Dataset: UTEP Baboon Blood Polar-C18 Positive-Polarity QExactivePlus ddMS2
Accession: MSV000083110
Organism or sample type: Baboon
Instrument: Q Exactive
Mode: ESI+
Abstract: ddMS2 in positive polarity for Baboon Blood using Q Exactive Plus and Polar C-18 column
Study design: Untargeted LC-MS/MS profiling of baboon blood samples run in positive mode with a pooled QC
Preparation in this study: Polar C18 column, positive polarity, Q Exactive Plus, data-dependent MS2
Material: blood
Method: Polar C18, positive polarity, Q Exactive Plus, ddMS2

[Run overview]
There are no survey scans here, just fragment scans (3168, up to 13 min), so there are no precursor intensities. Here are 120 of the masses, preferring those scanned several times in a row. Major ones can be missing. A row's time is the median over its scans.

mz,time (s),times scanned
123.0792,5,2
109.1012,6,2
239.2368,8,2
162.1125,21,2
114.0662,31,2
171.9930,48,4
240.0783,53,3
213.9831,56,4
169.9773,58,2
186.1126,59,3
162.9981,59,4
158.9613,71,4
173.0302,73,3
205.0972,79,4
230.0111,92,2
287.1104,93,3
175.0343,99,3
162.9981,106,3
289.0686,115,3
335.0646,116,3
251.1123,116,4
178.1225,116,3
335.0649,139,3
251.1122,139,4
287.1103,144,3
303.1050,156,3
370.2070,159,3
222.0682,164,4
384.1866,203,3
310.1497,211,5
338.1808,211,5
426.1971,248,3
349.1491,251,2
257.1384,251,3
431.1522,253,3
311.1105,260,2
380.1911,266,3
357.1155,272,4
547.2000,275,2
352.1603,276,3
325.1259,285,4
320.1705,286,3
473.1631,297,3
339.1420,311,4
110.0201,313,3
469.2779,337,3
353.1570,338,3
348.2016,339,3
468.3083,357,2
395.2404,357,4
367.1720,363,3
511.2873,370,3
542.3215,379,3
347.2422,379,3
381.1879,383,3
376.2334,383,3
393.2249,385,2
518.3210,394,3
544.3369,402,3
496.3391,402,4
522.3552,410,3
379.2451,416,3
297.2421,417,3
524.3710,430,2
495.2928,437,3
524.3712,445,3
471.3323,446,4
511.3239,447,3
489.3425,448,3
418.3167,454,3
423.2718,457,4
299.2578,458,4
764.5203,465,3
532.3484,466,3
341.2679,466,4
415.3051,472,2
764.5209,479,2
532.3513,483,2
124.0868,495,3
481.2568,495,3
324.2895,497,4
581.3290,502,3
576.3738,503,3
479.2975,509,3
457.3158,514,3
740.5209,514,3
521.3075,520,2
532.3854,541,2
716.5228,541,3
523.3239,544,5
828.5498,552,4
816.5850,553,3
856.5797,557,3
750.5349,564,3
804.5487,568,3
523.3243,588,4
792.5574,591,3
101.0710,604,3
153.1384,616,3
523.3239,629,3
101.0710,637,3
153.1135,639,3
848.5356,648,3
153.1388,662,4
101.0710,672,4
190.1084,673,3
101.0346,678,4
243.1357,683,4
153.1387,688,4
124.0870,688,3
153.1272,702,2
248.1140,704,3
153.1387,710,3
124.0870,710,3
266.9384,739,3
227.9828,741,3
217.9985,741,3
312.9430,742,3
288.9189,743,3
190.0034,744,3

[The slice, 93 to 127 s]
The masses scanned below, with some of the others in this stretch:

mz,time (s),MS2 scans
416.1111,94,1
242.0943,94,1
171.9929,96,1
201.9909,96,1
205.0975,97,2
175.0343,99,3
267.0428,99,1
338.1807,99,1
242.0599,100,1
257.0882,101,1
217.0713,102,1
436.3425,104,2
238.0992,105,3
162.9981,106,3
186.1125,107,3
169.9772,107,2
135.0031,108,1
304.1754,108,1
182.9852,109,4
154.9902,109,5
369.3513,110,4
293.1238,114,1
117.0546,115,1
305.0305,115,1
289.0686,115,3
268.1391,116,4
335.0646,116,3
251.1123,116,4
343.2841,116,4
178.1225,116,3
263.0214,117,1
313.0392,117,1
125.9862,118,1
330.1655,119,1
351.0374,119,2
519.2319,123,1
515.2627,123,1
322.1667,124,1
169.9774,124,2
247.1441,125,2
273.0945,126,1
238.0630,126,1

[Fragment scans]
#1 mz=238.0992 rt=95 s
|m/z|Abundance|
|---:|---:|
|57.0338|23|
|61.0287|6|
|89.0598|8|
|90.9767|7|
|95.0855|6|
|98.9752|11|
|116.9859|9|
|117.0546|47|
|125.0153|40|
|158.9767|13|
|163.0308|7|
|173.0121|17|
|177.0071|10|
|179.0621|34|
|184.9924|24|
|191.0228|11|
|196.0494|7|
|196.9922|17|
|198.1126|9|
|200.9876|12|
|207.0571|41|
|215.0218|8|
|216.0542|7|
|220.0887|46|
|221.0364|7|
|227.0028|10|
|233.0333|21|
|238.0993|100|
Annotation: Precursor loses H2O to 220.0887, CH5N to 207.0571. Fragment formulas: 220.0887 C13H15ClN+, 207.0571 C12H12ClO+. Composition C13H17ClNO+; not identified further.

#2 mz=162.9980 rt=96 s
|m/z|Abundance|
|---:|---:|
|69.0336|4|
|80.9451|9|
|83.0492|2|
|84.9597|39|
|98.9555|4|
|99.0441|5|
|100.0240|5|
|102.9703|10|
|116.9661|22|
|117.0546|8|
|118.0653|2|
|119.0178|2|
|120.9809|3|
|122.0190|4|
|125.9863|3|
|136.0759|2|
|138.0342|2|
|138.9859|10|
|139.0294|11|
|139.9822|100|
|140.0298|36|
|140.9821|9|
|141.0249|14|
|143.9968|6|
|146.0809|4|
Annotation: Reads as inorganic or metal-containing ion. This scan alone may not settle the call.

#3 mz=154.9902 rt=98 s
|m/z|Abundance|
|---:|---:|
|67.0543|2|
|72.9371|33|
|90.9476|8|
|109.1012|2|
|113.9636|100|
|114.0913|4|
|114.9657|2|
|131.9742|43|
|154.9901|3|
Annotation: Reads as inorganic or metal-containing ion.

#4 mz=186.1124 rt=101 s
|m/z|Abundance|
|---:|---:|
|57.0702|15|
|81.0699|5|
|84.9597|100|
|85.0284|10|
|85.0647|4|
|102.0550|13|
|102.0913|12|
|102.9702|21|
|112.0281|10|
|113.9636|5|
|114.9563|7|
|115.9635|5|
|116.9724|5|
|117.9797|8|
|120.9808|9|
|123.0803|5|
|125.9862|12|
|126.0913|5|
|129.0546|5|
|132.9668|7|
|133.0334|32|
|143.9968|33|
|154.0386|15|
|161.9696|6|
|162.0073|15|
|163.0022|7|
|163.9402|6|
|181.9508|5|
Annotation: Precursor loses C5H7NO3 to 57.0702. Best ion formula, uncertain: C9H16NO3+. This spectrum alone may not be enough to confirm it. Some main peaks are unassigned, so the spectrum may be mixed.

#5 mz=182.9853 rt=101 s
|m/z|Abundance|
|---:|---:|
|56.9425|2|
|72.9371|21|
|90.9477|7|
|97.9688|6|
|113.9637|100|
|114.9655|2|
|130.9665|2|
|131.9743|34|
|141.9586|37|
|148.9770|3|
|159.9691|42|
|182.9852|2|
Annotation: Reads as inorganic or metal-containing ion.

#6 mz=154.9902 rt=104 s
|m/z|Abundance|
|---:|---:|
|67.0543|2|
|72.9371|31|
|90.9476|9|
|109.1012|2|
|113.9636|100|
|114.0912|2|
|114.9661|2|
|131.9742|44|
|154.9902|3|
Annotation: Reads as inorganic or metal-containing ion.

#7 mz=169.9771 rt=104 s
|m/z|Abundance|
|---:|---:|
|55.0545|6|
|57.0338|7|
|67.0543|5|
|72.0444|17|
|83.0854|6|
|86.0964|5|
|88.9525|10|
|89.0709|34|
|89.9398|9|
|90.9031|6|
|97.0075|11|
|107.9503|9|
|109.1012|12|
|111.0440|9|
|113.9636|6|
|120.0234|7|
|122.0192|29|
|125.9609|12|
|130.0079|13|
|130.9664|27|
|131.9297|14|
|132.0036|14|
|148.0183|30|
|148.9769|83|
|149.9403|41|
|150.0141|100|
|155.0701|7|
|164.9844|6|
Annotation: No formula scored well. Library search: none.

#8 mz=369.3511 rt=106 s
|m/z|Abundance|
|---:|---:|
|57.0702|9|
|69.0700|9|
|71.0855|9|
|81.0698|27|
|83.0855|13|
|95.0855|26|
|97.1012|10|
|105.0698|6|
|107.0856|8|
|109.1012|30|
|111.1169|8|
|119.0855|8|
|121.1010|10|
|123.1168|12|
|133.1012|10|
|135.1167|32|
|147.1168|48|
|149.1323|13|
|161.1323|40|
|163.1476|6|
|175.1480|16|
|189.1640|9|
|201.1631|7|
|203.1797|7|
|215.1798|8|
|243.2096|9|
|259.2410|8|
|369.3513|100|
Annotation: Peaks explained: 161.1323 C12H17+, 147.1168 C11H15+, 135.1167 C10H15+, 109.1012 C8H13+, 95.0855 C7H11+, 81.0698 C6H9+. Composition C27H45+; not identified further. Class: Steroids and steroid derivatives.

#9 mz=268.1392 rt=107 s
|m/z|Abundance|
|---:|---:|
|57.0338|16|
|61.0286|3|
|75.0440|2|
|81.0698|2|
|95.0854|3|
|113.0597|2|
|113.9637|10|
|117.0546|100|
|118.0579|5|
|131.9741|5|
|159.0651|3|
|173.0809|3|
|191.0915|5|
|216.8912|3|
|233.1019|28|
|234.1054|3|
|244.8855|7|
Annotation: Fragments: 233.1019 C10H17O6+, 117.0546 C5H9O3+. C10H22NO7+; most likely C10H18O7 as [M+NH4]+. No structure assigned.
Possible structures for C10H18O7 [M+NH4]+ (probability): CC(=O)OCC(CO)OC(CO)COC(C)=O 0.15; [3-(3-acetyloxy-2-hydroxypropoxy)-2-hydroxypropyl] acetate, CC(=O)OCC(O)COCC(O)COC(C)=O 0.05; CC(=O)OC(CO)COCC(CO)OC(C)=O 0.05; [3-(2-acetyloxy-3-hydroxypropoxy)-2-hydroxypropyl] acetate, CC(=O)OCC(O)COCC(CO)OC(C)=O 0.04; not listed 0.71

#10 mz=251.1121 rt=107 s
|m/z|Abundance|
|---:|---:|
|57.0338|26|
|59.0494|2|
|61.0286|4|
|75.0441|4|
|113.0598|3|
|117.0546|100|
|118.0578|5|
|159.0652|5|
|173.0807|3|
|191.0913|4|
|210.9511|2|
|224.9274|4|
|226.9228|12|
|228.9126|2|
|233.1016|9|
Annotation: Assigned ions: 233.1016 C10H17O6+, 117.0546 C5H9O3+, 57.0338 C3H5O+. C10H19O7+; most likely C10H18O7 as [M+H]+. No structure assigned.
Possible structures for C10H18O7 [M+H]+ (probability): CC(=O)OCC(CO)OC(CO)COC(C)=O 0.18; [2-acetyloxy-3-(2,3-dihydroxypropoxy)propyl] acetate, CC(=O)OCC(COCC(O)CO)OC(C)=O 0.10; CC(=O)OC(CO)COCC(CO)OC(C)=O 0.06; [3-(2-acetyloxy-3-hydroxypropoxy)-2-hydroxypropyl] acetate, CC(=O)OCC(O)COCC(CO)OC(C)=O 0.05; [3-(3-acetyloxy-2-hydroxypropoxy)-2-hydroxypropyl] acetate, CC(=O)OCC(O)COCC(O)COC(C)=O 0.05; not listed 0.56

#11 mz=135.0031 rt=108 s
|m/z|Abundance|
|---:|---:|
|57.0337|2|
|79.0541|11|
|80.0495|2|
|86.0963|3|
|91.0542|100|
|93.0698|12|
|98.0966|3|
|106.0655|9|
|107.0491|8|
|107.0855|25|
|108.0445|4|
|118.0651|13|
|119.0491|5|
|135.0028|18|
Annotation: No formula scored well. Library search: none.

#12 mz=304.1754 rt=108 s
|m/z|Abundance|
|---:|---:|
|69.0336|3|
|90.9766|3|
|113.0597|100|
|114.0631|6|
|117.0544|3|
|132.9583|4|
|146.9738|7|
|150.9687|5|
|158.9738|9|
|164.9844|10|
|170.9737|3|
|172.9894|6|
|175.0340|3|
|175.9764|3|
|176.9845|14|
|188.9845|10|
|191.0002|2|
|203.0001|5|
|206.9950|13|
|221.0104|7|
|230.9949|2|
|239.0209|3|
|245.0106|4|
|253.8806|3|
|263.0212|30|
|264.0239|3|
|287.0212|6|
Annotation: Likely C=C(C)C(=O)OCCOCCOCCOC(=O)C(=C)C (C14H22O6, [M+NH4]+). Class: Carboxylic acids and derivatives.
Possible structures for C14H22O6 [M+NH4]+ (probability): C=C(C)C(=O)OCCOCCOCCOC(=O)C(=C)C 0.70; not listed 0.30

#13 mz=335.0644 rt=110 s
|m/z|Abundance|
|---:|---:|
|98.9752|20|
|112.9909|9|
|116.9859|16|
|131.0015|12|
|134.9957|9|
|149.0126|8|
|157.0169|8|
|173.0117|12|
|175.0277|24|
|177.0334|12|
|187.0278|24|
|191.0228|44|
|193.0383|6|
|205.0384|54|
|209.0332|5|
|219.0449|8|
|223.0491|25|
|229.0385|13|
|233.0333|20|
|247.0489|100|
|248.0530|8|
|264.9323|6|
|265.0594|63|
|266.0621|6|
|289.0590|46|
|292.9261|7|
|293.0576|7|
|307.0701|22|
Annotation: Reads as metal adduct ion.

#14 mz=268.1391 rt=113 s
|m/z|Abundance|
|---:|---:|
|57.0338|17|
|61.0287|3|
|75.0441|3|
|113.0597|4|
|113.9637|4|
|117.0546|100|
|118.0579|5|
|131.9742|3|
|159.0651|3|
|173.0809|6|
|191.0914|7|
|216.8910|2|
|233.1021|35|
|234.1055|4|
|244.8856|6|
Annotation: Assigned product ions: 233.1021 C10H17O6+, 117.0546 C5H9O3+. C10H22NO7+; most likely C10H18O7 as [M+NH4]+. No structure assigned.
Possible structures for C10H18O7 [M+NH4]+ (probability): CC(=O)OCC(CO)OC(CO)COC(C)=O 0.15; [3-(3-acetyloxy-2-hydroxypropoxy)-2-hydroxypropyl] acetate, CC(=O)OCC(O)COCC(O)COC(C)=O 0.05; CC(=O)OC(CO)COCC(CO)OC(C)=O 0.05; [3-(2-acetyloxy-3-hydroxypropoxy)-2-hydroxypropyl] acetate, CC(=O)OCC(O)COCC(CO)OC(C)=O 0.04; not listed 0.71

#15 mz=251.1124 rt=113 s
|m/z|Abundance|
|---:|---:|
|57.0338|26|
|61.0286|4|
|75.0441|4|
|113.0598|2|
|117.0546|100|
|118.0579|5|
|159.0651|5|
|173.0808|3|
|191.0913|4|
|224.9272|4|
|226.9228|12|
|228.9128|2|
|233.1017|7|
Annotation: Peaks explained: 233.1017 C10H17O6+, 159.0651 C7H11O4+, 117.0546 C5H9O3+, 57.0338 C3H5O+. C10H19O7+; most likely C10H18O7 as [M+H]+. No structure assigned.
Possible structures for C10H18O7 [M+H]+ (probability): CC(=O)OCC(CO)OC(CO)COC(C)=O 0.18; [2-acetyloxy-3-(2,3-dihydroxypropoxy)propyl] acetate, CC(=O)OCC(COCC(O)CO)OC(C)=O 0.10; CC(=O)OC(CO)COCC(CO)OC(C)=O 0.06; [3-(2-acetyloxy-3-hydroxypropoxy)-2-hydroxypropyl] acetate, CC(=O)OCC(O)COCC(CO)OC(C)=O 0.05; [3-(3-acetyloxy-2-hydroxypropoxy)-2-hydroxypropyl] acetate, CC(=O)OCC(O)COCC(O)COC(C)=O 0.05; not listed 0.56

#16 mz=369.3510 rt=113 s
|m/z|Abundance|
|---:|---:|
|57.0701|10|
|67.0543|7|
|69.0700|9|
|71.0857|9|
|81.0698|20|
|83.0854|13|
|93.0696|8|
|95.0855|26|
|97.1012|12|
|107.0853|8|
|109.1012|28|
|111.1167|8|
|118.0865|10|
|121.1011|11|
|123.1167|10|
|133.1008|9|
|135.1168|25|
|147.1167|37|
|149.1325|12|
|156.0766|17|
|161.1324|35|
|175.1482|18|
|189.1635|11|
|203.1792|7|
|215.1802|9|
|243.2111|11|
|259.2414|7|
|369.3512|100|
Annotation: Peaks explained: 161.1324 C12H17+, 147.1167 C11H15+. Composition C27H45+; not identified further. Class: Steroids and steroid derivatives.

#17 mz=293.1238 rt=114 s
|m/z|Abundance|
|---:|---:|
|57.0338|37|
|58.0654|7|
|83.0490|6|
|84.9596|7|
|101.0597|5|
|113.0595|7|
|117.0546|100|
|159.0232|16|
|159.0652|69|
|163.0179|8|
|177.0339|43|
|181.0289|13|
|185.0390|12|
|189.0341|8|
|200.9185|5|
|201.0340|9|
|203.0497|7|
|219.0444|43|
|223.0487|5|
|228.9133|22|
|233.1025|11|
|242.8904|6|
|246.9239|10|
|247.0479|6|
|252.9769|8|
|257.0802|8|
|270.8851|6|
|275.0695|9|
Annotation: Precursor loses C2H4O2 to 233.1025. C12H21O8+; most likely C12H20O8 as [M+H]+. No structure assigned. This ion alone may not settle the call.

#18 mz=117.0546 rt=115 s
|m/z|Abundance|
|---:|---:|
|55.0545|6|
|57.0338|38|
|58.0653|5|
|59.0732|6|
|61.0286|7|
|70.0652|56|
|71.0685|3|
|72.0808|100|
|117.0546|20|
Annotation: Precursor loses C2H4O2 to 57.0338. Low-mass fragments fit 61.0286 C2H5O2+, 57.0338 C3H5O+, 55.0545 C4H7+. No formula scored well. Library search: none.

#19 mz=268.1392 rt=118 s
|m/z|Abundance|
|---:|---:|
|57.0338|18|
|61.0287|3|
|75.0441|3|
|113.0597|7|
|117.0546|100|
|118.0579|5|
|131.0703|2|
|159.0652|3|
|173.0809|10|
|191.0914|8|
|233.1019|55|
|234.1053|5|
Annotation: C10H22NO7+; most likely C10H18O7 as [M+NH4]+. No structure assigned.
Possible structures for C10H18O7 [M+NH4]+ (probability): CC(=O)OCC(CO)OC(CO)COC(C)=O 0.16; [2-acetyloxy-3-(2,3-dihydroxypropoxy)propyl] acetate, CC(=O)OCC(COCC(O)CO)OC(C)=O 0.09; [3-(3-acetyloxy-2-hydroxypropoxy)-2-hydroxypropyl] acetate, CC(=O)OCC(O)COCC(O)COC(C)=O 0.05; CC(=O)OCC(COC(CO)CO)OC(C)=O (in silico) 0.04; [3-(2-acetyloxy-3-hydroxypropoxy)-2-hydroxypropyl] acetate, CC(=O)OCC(O)COCC(CO)OC(C)=O 0.04; not listed 0.62

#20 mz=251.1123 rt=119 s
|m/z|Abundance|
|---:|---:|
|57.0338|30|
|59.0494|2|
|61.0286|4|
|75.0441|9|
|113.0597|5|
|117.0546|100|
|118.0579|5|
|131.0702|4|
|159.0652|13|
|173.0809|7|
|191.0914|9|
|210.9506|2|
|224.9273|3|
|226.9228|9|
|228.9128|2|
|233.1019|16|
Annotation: Peaks explained: 233.1019 C10H17O6+, 117.0546 C5H9O3+, 57.0338 C3H5O+. C10H19O7+; most likely C10H18O7 as [M+H]+. No structure assigned.
Possible structures for C10H18O7 [M+H]+ (probability): CC(=O)OCC(CO)OC(CO)COC(C)=O 0.18; [2-acetyloxy-3-(2,3-dihydroxypropoxy)propyl] acetate, CC(=O)OCC(COCC(O)CO)OC(C)=O 0.10; CC(=O)OC(CO)COCC(CO)OC(C)=O 0.06; [3-(2-acetyloxy-3-hydroxypropoxy)-2-hydroxypropyl] acetate, CC(=O)OCC(O)COCC(CO)OC(C)=O 0.05; [3-(3-acetyloxy-2-hydroxypropoxy)-2-hydroxypropyl] acetate, CC(=O)OCC(O)COCC(O)COC(C)=O 0.05; not listed 0.56

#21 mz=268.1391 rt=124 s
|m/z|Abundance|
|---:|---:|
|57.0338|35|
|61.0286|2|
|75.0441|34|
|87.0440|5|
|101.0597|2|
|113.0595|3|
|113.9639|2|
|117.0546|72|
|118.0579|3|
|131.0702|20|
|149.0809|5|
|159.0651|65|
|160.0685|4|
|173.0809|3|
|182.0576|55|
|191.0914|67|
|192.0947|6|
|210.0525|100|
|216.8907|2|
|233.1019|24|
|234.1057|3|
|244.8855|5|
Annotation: Precursor loses H2O + NH3 to 233.1019. C10H22NO7+; most likely C10H18O7 as [M+NH4]+. No structure assigned.
Possible structures for C10H18O7 [M+NH4]+ (probability): CC(=O)OCC(CO)OC(CO)COC(C)=O 0.16; [2-acetyloxy-3-(2,3-dihydroxypropoxy)propyl] acetate, CC(=O)OCC(COCC(O)CO)OC(C)=O 0.09; [3-(3-acetyloxy-2-hydroxypropoxy)-2-hydroxypropyl] acetate, CC(=O)OCC(O)COCC(O)COC(C)=O 0.05; CC(=O)OCC(COC(CO)CO)OC(C)=O (in silico) 0.04; [3-(2-acetyloxy-3-hydroxypropoxy)-2-hydroxypropyl] acetate, CC(=O)OCC(O)COCC(CO)OC(C)=O 0.04; not listed 0.62

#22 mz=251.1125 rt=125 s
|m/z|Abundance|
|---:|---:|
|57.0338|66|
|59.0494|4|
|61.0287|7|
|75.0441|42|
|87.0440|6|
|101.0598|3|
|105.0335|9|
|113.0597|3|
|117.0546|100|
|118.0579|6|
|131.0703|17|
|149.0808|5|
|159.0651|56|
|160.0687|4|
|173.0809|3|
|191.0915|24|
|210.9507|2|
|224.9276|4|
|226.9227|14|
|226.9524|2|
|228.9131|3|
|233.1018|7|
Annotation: Fragment formulas: 159.0651 C7H11O4+, 117.0546 C5H9O3+, 57.0338 C3H5O+. C10H19O7+; most likely C10H18O7 as [M+H]+. No structure assigned.
Possible structures for C10H18O7 [M+H]+ (probability): CC(=O)OCC(CO)OC(CO)COC(C)=O 0.18; [2-acetyloxy-3-(2,3-dihydroxypropoxy)propyl] acetate, CC(=O)OCC(COCC(O)CO)OC(C)=O 0.10; CC(=O)OC(CO)COCC(CO)OC(C)=O 0.06; [3-(2-acetyloxy-3-hydroxypropoxy)-2-hydroxypropyl] acetate, CC(=O)OCC(O)COCC(CO)OC(C)=O 0.05; [3-(3-acetyloxy-2-hydroxypropoxy)-2-hydroxypropyl] acetate, CC(=O)OCC(O)COCC(O)COC(C)=O 0.05; not listed 0.56

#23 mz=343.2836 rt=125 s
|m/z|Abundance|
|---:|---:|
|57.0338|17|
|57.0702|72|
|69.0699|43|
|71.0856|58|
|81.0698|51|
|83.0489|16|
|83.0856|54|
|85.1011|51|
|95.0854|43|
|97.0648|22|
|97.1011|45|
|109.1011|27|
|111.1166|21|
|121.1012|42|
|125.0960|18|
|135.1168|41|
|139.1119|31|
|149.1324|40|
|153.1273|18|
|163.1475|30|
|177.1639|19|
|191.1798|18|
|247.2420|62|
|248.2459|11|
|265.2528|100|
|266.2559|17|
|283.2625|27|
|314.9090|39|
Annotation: Precursor loses C2H4O2 to 283.2625. Fragment formulas: 265.2528 C18H33O+, 247.2420 C18H31+, 71.0856 C5H11+, 57.0702 C4H9+. Tentatively 9-acetyloxyoctadecanoic acid, CCCCCCCCCC(CCCCCCCC(=O)O)OC(C)=O or a related isomer (C20H38O4, [M+H]+). Class: Fatty Acyls.
Possible structures for C20H38O4 [M+H]+ (probability): 9-acetyloxyoctadecanoic acid, CCCCCCCCCC(CCCCCCCC(=O)O)OC(C)=O 0.05; 12-acetyloxyoctadecanoic acid, CCCCCCC(CCCCCCCCCCC(=O)O)OC(C)=O 0.05; 8-acetyloxyoctadecanoic acid, CCCCCCCCCCC(CCCCCCC(=O)O)OC(C)=O 0.05; 10-acetyloxyoctadecanoic acid, CCCCCCCCC(CCCCCCCCC(=O)O)OC(C)=O 0.03; not listed 0.82

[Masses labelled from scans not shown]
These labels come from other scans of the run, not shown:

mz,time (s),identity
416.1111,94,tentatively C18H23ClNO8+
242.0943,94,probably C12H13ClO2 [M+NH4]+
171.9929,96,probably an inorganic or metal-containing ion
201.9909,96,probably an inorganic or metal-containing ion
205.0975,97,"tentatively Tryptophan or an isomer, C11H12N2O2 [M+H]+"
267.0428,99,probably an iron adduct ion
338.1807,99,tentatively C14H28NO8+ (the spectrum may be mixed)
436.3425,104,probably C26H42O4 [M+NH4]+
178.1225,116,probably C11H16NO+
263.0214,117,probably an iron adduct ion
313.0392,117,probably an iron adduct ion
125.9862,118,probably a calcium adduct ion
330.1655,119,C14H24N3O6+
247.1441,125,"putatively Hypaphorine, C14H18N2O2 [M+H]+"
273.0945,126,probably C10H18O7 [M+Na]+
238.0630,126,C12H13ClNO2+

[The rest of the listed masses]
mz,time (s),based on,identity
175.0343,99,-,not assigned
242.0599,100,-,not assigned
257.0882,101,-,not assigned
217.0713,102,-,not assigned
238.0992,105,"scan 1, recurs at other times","probably C13H17ClNO+ (perhaps background, or a peak's tail)"
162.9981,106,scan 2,probably an inorganic or metal-containing ion
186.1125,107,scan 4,tentatively C9H16NO3+ (the spectrum may be mixed)
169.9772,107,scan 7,not assigned
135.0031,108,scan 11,not assigned
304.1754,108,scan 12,"likely C=C(C)C(=O)OCCOCCOCCOC(=O)C(=C)C, C14H22O6 [M+NH4]+, usually a lab contaminant"
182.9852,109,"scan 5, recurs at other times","probably an inorganic or metal-containing ion (perhaps background, or a peak's tail)"
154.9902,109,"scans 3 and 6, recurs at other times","probably an inorganic or metal-containing ion (perhaps background, or a peak's tail)"
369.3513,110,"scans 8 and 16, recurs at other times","C27H45+ (perhaps background, or a peak's tail)"
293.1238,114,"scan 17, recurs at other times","probably C12H20O8 [M+H]+ (perhaps background, or a peak's tail)"
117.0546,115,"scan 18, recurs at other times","not assigned (perhaps background, or a peak's tail)"
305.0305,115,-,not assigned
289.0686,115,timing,probably [M+K]+ of the molecule that gives 251.1123 (C10H18O7)
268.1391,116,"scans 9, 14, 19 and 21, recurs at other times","probably C10H18O7 [M+NH4]+ (perhaps background, or a peak's tail)"
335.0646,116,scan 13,probably a metal adduct ion
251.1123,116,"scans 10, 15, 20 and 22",probably C10H18O7 [M+H]+
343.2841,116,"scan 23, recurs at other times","tentatively 9-acetyloxyoctadecanoic acid or an isomer, C20H38O4 [M+H]+ (perhaps background, or a peak's tail)"
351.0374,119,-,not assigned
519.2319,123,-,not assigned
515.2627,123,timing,probably [2M+Na]+ of the molecule that gives 247.1441 (putatively Hypaphorine)
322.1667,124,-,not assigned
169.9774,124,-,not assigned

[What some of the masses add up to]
- At 116 s, 2 masses probably come from one molecule, C10H18O7: 251.1123 [M+H]+ and 289.0686 [M+K]+.
- At 125 s, 2 masses probably come from one molecule, putatively Hypaphorine (C14H18N2O2): 247.1441 [M+H]+ and 515.2627 [2M+Na]+.